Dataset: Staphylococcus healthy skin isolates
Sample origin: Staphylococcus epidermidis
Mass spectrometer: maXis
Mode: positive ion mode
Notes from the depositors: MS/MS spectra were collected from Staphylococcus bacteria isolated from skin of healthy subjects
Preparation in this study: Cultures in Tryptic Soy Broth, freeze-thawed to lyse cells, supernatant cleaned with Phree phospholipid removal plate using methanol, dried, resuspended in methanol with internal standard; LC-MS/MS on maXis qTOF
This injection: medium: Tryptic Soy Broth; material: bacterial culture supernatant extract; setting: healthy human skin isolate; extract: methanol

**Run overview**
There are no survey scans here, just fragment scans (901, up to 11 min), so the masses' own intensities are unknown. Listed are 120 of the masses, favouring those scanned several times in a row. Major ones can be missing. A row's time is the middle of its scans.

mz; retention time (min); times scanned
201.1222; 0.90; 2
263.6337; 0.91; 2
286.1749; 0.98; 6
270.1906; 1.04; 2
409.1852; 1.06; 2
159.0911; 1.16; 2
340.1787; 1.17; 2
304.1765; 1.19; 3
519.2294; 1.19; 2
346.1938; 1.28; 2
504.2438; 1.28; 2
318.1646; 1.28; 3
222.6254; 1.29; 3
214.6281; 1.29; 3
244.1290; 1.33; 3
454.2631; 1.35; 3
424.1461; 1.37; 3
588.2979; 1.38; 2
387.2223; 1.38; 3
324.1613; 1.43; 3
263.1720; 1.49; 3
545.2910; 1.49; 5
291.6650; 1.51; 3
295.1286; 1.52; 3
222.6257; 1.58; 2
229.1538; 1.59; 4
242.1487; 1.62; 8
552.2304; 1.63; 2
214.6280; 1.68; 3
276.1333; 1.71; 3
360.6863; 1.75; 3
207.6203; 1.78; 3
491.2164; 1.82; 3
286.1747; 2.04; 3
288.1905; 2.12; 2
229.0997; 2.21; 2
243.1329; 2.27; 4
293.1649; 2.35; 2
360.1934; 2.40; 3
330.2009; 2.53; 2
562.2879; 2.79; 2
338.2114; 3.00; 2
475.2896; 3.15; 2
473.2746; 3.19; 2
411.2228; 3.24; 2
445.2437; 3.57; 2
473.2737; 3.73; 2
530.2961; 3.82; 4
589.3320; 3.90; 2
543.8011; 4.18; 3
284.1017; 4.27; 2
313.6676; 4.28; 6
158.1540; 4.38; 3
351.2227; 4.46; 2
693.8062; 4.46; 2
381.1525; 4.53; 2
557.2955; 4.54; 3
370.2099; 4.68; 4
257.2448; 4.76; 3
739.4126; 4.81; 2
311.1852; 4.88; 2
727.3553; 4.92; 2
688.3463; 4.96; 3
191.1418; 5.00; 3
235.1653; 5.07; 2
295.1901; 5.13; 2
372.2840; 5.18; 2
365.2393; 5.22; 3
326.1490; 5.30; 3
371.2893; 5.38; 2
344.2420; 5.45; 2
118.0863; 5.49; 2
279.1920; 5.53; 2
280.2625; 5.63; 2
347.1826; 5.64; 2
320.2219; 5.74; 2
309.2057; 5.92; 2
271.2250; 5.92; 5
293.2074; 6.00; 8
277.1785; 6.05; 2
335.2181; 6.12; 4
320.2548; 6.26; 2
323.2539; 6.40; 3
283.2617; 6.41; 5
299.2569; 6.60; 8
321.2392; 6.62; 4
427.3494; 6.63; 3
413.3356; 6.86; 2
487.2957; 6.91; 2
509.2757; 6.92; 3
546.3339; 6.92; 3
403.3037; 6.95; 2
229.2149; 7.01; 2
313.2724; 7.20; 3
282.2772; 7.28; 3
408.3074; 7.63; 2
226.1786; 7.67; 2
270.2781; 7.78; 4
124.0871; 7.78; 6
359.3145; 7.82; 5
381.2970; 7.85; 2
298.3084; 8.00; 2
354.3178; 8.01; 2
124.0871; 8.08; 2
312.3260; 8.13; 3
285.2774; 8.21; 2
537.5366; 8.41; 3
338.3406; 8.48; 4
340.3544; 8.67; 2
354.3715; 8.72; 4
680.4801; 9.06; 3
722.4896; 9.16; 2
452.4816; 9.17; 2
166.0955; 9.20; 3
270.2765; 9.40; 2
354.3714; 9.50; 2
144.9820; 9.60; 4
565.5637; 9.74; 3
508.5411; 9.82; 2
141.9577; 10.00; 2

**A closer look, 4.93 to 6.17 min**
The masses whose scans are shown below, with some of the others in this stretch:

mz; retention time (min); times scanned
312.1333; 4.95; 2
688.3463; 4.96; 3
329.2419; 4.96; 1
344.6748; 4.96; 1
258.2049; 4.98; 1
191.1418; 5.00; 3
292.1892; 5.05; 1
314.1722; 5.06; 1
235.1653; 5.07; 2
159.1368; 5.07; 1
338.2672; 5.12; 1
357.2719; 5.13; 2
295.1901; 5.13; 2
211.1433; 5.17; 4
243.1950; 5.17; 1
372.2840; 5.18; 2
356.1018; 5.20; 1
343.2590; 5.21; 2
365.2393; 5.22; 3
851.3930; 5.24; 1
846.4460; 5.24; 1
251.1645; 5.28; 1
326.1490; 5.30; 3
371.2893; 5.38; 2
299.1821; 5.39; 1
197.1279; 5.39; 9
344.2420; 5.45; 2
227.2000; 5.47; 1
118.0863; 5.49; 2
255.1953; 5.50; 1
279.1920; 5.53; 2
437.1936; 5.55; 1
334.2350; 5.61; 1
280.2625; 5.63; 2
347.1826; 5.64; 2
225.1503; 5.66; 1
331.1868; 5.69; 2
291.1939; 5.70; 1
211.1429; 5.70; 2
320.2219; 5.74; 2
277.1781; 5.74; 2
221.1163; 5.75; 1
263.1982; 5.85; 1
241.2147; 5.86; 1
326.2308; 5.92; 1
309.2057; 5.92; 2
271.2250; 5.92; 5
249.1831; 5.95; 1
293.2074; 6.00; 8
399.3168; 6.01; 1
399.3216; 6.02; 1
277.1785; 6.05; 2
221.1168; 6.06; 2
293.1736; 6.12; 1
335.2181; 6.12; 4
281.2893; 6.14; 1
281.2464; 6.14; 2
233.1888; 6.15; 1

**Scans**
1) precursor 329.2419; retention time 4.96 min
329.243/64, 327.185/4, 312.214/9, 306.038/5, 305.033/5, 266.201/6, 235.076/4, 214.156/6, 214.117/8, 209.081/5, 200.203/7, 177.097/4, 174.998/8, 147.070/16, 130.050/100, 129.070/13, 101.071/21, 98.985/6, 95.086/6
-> C17H33N2O4+; most likely C17H32N2O4 as [M+H]+. No structure assigned. Class: Carboxylic acids and derivatives.
Peak assignments: 329.243 C17H33N2O4+ precursor | 312.214 C17H30NO4+ loss of NH3 | 200.203 C12H26NO+ | 130.050 C5H8NO3+ | 129.070 C10H9+ | 101.071 C4H9N2O+ | 95.086 C7H11+

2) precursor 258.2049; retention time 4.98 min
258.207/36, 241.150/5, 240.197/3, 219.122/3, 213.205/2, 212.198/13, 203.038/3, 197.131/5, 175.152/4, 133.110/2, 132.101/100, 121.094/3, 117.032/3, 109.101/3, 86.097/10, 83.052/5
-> C14H28NO3+; most likely C14H27NO3 as [M+H]+. No structure assigned. Class: Carboxylic acids and derivatives.
Candidates for C14H27NO3 [M+H]+, with the chance of each: Leu-C8:0, CCCCCCCC(=O)NC(CC(C)C)C(=O)O (14%) | 3-methyl-2-(octanoylamino)pentanoic acid, CCCCCCCC(=O)NC(C(=O)O)C(C)CC (in silico) (6%) | not listed (80%)
Peak assignments: 258.207 C14H28NO3+ precursor | 132.101 C6H14NO2+ | 86.097 C5H12N+

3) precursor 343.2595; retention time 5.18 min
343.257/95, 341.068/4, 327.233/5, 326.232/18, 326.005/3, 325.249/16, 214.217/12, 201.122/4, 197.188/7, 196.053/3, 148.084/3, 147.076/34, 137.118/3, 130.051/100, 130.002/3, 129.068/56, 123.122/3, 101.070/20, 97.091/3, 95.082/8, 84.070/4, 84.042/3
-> C18H35N2O4+; most likely C18H34N2O4 as [M+H]+. No structure assigned. Class: Carboxylic acids and derivatives.
Peak assignments: 343.257 C18H35N2O4+ precursor | 326.232 C18H32NO4+ loss of NH3 | 325.249 C18H33N2O3+ loss of H2O | 214.217 C13H28NO+ | 201.122 C9H17N2O3+ | 197.188 C13H25O+ | 147.076 C5H11N2O3+ | 130.051 C5H8NO3+ | 129.068 C10H9+ | 101.070 C4H9N2O+

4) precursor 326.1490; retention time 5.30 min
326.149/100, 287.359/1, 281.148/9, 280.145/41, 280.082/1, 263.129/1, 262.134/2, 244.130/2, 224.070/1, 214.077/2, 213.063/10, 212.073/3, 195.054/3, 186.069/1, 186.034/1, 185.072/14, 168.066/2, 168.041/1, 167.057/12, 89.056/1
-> C18H20N3O3+; most likely C18H19N3O3 as [M+H]+. No structure assigned.
Candidates for C18H19N3O3 [M+H]+, with the chance of each: CCC(C)C(NC(=O)c1cc2c(cn1)[nH]c1ccccc12)C(=O)O (12%) | CCC(C)C(NC(=O)c1nccc2c1[nH]c1ccccc12)C(=O)O (in silico) (9%) | CC(C)CC(NC(=O)c1cc2c(cn1)[nH]c1ccccc12)C(=O)O (5%) | not listed (74%)
Peak assignments: 326.149 C18H20N3O3+ precursor | 280.145 C17H18N3O+ loss of CH2O2 | 262.134 C17H16N3+ loss of CH2O2 + H2O | 244.130 C15H18NO2+ loss of C3H2N2O | 213.063 C12H9N2O2+ | 212.073 C13H10NO2+ | 195.054 C12H7N2O+ | 185.072 C11H9N2O+ | 168.066 C8H10NO3+

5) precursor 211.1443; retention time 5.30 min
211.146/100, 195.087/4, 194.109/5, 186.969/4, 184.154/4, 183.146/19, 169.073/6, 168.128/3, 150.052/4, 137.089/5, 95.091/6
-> Composition C11H19N2O2+; not identified further. A better scan would help confirm this.

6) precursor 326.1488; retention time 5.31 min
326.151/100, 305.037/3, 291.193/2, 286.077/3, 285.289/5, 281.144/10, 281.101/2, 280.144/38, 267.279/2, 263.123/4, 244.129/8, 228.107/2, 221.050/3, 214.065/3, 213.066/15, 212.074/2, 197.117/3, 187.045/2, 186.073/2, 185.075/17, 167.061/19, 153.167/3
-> C18H20N3O3+; most likely C18H19N3O3 as [M+H]+. No structure assigned. A better scan would help confirm this.
Peak assignments: 326.151 C18H20N3O3+ precursor | 280.144 C17H18N3O+ loss of CH2O2 | 213.066 C12H9N2O2+ | 167.061 C11H7N2+

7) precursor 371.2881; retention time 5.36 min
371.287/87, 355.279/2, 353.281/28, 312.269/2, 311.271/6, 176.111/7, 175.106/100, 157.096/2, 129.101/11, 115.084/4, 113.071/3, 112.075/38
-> C20H39N2O4+; most likely C20H38N2O4 as [M+H]+. No structure assigned. Class: Carboxylic acids and derivatives.
Candidates for C20H38N2O4 [M+H]+, with the chance of each: CCCCCCCCCCCCC(=O)NC(CCCNC(C)=O)C(=O)O (in silico) (15%) | CCCCCCCCCCCCC(=O)NCCCC(NC(C)=O)C(=O)O (in silico) (7%) | not listed (78%)
Peak assignments: 371.287 C20H39N2O4+ precursor | 353.281 C20H37N2O3+ loss of H2O | 311.271 C18H35N2O2+ loss of C2H4O2 | 175.106 C7H15N2O3+ | 129.101 C6H13N2O+ | 112.075 C6H10NO+

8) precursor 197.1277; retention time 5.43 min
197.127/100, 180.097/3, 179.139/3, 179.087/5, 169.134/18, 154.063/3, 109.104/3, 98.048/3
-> Ion formula probably C10H17N2O2+.
Candidates for C10H16N2O2 [M+H]+, with the chance of each: O=C1NNC(=O)C2CCCCCCC12 (10%) | 2-amino-5-cyclobutyl-5-propyl-1,3-oxazol-4-one, CCCC1(C2CCC2)OC(N)=NC1=O (3%) | not listed (87%)
Peak assignments: 197.127 C10H17N2O2+ precursor | 169.134 C9H17N2O+ loss of CO

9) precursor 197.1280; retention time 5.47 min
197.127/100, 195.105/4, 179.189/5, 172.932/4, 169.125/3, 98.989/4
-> Ion formula probably C10H17N2O2+. A better scan would help confirm this.

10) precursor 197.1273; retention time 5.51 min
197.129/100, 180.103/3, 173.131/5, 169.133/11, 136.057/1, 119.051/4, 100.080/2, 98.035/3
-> Ion formula probably C10H17N2O2+.
Peak assignments: 197.129 C10H17N2O2+ precursor | 180.103 C10H14NO2+ loss of NH3 | 169.133 C9H17N2O+ loss of CO

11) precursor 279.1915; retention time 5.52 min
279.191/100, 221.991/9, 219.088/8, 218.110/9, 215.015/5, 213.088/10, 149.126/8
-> Ion formula probably C20H24N+. What was isolated is the M+1 isotope of that ion.

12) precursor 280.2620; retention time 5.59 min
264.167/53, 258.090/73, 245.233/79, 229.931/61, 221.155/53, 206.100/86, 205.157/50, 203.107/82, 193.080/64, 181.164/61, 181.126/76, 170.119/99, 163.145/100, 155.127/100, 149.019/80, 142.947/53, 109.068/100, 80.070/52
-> Ion formula probably C18H34NO+. A better scan would help confirm this. Some main peaks are unassigned, so the spectrum may be mixed.

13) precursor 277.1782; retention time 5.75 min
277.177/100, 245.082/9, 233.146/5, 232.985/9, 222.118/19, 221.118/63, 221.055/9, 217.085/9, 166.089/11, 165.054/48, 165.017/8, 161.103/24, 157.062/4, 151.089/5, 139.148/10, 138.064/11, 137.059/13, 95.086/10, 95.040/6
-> Ion formula probably C17H25O3+. A better scan would help confirm this.
Peak assignments: 277.177 C17H25O3+ precursor | 221.118 C13H17O3+ loss of C4H8 | 165.054 C9H9O3+ | 139.148 C10H19+ | 137.059 C8H9O2+ | 95.086 C7H11+

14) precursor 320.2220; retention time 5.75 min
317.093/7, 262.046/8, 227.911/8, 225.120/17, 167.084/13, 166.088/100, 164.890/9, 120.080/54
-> [M+H]+ of C19H29NO3, probably Phe-C10:0, CCCCCCCCCC(=O)NC(Cc1ccccc1)C(=O)O. Class: Carboxylic acids and derivatives.
Candidates for C19H29NO3 [M+H]+, with the chance of each: Phe-C10:0, CCCCCCCCCC(=O)NC(Cc1ccccc1)C(=O)O (75%) | not listed (25%)
Peak assignments: 167.084 C13H11+ | 166.088 C9H12NO2+ (*NC(Cc1ccccc1)C(=O)O) | 120.080 C8H10N+ phenylalanine immonium

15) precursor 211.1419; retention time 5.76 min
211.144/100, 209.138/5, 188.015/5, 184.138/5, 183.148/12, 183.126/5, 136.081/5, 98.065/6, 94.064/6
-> Ion formula probably C11H19N2O2+. A better scan would help confirm this.

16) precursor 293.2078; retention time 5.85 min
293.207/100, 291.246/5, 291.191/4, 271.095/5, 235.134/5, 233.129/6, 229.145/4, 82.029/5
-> Ion formula probably C18H29O3+. A better scan would help confirm this.

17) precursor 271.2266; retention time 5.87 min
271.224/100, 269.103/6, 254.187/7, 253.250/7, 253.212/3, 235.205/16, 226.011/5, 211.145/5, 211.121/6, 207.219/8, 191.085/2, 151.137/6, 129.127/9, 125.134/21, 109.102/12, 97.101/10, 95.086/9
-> Ion formula probably C16H31O3+.
Candidates for C16H30O3 [M+H]+, with the chance of each: Malyngolide, CCCCCCCCCC1(CO)CCC(C)C(=O)O1 (11%) | 9-Oxohexadecanoic acid, CCCCCCCC(=O)CCCCCCCC(=O)O (4%) | 5,5-dihexyl-3-hydroxyoxolan-2-one, CCCCCCC1(CCCCCC)CC(O)C(=O)O1 (3%) | not listed (82%)
Peak assignments: 271.224 C16H31O3+ precursor | 235.205 C16H27O+ loss of 2 H2O | 129.127 C8H17O+ | 125.134 C9H17+ | 109.102 C8H13+ | 97.101 C7H13+ | 95.086 C7H11+

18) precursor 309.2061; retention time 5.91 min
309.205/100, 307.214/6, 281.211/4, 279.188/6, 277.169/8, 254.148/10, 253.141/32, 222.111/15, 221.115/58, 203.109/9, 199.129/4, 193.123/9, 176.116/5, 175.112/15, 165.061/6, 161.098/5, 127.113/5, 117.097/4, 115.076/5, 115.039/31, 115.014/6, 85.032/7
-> Ion formula probably C18H29O4+. A better scan would help confirm this.
Peak assignments: 309.205 C18H29O4+ precursor | 281.211 C17H29O3+ loss of CO | 253.141 C14H21O4+ loss of C4H8 | 221.115 C13H17O3+ loss of C5H12O | 193.123 C12H17O2+ | 175.112 C12H15O+ | 161.098 C11H13O+ | 127.113 C8H15O+ | 115.076 C6H11O2+ | 115.039 C5H7O3+

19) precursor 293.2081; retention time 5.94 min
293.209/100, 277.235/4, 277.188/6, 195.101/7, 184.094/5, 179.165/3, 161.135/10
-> Ion formula probably C18H29O3+. A better scan would help confirm this.

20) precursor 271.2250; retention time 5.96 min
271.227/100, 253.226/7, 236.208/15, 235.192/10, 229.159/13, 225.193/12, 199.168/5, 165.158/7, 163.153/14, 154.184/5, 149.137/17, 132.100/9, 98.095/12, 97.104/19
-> Ion formula probably C16H31O3+. A better scan would help confirm this.

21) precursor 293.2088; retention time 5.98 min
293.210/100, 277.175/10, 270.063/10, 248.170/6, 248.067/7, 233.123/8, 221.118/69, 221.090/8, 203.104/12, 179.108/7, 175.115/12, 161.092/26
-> Ion formula probably C18H29O3+. A better scan would help confirm this.

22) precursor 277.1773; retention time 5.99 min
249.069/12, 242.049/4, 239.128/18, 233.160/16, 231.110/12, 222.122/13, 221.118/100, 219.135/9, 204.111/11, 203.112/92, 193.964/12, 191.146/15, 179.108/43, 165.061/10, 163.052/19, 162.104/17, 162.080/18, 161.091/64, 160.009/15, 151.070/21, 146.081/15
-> Composition C17H25O3+; not identified further. A better scan would help confirm this. Some main peaks are unassigned, so the spectrum may be mixed.

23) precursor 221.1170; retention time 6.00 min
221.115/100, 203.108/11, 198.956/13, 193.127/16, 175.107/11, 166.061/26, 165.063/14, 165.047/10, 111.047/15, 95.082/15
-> Ion formula probably C13H17O3+.

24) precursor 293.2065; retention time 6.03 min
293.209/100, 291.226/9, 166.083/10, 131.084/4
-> Ion formula probably C18H29O3+. A better scan would help confirm this.

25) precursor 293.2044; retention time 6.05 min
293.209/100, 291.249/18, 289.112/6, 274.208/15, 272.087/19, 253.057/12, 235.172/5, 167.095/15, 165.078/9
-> Ion formula probably C16H30NaO3+. Another ion of the same compound would help confirm this.

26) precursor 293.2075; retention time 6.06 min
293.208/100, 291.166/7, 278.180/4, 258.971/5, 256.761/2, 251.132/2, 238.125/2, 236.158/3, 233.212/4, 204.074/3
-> Ion formula probably C18H29O3+. A better scan would help confirm this.

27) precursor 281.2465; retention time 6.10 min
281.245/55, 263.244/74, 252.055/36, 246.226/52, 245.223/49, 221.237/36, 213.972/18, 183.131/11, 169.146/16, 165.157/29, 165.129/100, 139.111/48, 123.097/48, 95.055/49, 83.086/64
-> Ion formula probably C18H33O2+. A better scan would help confirm this.

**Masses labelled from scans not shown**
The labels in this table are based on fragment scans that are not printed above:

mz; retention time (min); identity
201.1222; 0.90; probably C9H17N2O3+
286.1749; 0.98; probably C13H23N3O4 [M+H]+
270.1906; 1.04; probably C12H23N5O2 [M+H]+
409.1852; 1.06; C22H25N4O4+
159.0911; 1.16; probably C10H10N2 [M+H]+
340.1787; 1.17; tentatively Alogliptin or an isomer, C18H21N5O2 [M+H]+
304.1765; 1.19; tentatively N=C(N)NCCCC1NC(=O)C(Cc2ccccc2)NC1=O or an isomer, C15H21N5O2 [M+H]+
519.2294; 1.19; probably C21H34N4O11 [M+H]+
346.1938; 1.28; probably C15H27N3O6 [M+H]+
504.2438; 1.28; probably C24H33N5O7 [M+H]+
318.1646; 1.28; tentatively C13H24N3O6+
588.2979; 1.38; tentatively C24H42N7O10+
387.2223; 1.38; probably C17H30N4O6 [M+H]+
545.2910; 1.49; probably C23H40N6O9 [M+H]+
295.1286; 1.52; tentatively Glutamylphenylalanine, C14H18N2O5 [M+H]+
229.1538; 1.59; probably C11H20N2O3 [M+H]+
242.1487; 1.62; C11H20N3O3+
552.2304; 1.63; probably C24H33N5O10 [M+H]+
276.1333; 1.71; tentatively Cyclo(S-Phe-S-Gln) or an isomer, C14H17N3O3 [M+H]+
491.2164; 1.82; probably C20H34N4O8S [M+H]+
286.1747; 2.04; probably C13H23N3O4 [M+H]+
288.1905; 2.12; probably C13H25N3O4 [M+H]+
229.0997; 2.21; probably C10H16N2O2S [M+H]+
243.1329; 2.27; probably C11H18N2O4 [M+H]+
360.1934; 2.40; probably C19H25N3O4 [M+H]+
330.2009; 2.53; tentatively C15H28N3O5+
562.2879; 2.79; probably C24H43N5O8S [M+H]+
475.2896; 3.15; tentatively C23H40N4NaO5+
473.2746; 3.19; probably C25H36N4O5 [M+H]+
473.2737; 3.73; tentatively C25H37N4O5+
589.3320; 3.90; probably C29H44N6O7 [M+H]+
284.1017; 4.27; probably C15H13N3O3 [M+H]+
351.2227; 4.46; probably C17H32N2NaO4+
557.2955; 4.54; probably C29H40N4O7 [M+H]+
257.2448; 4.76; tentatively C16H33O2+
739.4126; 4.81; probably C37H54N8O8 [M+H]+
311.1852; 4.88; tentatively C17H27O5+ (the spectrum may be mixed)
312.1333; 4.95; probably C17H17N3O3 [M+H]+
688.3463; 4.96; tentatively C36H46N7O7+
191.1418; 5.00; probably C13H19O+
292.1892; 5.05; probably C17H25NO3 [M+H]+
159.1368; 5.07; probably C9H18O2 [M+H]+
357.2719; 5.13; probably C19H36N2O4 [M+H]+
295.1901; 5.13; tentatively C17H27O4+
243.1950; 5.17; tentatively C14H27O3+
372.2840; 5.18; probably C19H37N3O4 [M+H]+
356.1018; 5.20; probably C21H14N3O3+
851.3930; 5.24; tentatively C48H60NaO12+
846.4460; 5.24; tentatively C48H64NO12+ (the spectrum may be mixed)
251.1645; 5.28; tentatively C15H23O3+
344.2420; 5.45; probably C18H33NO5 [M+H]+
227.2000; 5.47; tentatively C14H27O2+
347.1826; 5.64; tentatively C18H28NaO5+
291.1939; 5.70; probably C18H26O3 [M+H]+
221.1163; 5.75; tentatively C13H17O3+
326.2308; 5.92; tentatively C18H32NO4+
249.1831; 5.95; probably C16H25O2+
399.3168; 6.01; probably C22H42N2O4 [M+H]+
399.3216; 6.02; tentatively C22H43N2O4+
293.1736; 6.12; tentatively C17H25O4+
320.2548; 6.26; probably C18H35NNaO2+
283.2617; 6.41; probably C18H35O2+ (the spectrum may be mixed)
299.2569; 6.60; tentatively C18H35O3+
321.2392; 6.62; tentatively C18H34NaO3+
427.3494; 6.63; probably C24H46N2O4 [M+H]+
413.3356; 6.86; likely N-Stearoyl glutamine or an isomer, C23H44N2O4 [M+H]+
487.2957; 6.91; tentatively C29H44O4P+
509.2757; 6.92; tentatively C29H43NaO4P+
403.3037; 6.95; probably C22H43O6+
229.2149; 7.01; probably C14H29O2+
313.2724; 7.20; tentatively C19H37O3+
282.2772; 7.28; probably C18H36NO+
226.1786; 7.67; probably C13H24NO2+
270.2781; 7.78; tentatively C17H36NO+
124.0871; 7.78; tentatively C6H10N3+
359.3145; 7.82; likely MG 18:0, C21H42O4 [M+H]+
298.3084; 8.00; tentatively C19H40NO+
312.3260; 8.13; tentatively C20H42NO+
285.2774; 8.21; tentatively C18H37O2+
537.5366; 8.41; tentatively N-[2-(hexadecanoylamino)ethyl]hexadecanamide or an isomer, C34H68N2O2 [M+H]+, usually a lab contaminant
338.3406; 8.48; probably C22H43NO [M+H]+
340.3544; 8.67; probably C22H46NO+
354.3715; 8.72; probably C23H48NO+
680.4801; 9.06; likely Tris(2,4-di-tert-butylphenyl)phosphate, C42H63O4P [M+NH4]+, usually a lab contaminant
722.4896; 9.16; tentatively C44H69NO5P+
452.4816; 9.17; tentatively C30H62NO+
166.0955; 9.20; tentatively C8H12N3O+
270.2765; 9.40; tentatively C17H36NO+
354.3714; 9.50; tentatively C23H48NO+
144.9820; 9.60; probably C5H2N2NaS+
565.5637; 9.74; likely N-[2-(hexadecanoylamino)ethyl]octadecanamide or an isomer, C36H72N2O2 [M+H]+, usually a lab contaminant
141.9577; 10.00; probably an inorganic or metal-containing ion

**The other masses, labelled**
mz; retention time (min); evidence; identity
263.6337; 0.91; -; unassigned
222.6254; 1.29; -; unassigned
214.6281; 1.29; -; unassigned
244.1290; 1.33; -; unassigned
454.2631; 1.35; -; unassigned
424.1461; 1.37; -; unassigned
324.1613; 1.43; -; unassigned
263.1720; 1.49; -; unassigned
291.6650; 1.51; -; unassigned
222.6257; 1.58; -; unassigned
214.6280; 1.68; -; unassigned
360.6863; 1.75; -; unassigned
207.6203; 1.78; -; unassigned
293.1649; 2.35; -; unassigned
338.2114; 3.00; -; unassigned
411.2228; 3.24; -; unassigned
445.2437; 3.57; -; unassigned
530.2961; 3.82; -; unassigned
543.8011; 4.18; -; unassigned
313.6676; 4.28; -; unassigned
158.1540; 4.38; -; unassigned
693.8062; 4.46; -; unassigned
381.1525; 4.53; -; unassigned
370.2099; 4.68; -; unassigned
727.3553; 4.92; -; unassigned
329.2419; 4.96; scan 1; probably C17H32N2O4 [M+H]+
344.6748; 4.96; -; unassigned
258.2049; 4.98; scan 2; probably C14H27NO3 [M+H]+
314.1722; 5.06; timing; probably [M+Na]+ of the molecule that gives 292.1892 (C17H25NO3)
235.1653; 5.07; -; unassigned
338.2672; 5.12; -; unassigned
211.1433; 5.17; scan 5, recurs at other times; probably C11H19N2O2+ (perhaps background, or a peak's tail)
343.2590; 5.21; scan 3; probably C18H34N2O4 [M+H]+
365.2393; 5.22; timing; probably [M+Na]+ of the molecule that gives 343.2590 (C18H34N2O4)
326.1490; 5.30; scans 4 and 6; probably C18H19N3O3 [M+H]+
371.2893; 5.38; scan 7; probably C20H38N2O4 [M+H]+
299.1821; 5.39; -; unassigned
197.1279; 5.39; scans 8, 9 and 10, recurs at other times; tentatively C10H17N2O2+ (perhaps background, or a peak's tail)
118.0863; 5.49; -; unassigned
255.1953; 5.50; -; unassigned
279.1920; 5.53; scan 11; perhaps an isotope peak of C20H24N+
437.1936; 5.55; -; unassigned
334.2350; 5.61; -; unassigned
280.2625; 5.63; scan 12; tentatively C18H34NO+ (the spectrum may be mixed)
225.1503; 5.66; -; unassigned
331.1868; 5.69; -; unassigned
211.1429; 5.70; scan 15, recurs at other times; tentatively C11H19N2O2+ (perhaps background, or a peak's tail)
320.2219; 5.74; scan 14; likely Phe-C10:0, C19H29NO3 [M+H]+
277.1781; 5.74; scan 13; tentatively C17H25O3+
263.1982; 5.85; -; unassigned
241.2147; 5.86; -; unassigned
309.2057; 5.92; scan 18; tentatively C18H29O4+
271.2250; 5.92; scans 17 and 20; tentatively C16H31O3+
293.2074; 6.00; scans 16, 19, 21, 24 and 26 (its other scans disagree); tentatively C18H29O3+
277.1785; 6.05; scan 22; probably C17H25O3+ (the spectrum may be mixed)
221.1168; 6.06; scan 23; tentatively C13H17O3+
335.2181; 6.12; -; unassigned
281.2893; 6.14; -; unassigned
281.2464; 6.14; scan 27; tentatively C18H33O2+
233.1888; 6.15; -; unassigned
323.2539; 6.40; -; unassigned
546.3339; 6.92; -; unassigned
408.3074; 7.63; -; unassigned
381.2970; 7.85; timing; probably [M+Na]+ of the molecule that gives 359.3145 (likely MG 18:0)
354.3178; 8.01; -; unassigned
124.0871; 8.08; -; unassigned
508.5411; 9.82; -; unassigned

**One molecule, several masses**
- At 5.05 min, 2 masses probably come from one molecule, C17H25NO3: 292.1892 [M+H]+ and 314.1722 [M+Na]+.
- At 5.21 min, 2 masses probably come from one molecule, C18H34N2O4: 343.2590 [M+H]+ and 365.2393 [M+Na]+.
- At 7.82 min, 2 masses probably come from one molecule, likely MG 18:0 (C21H42O4): 359.3145 [M+H]+ and 381.2970 [M+Na]+.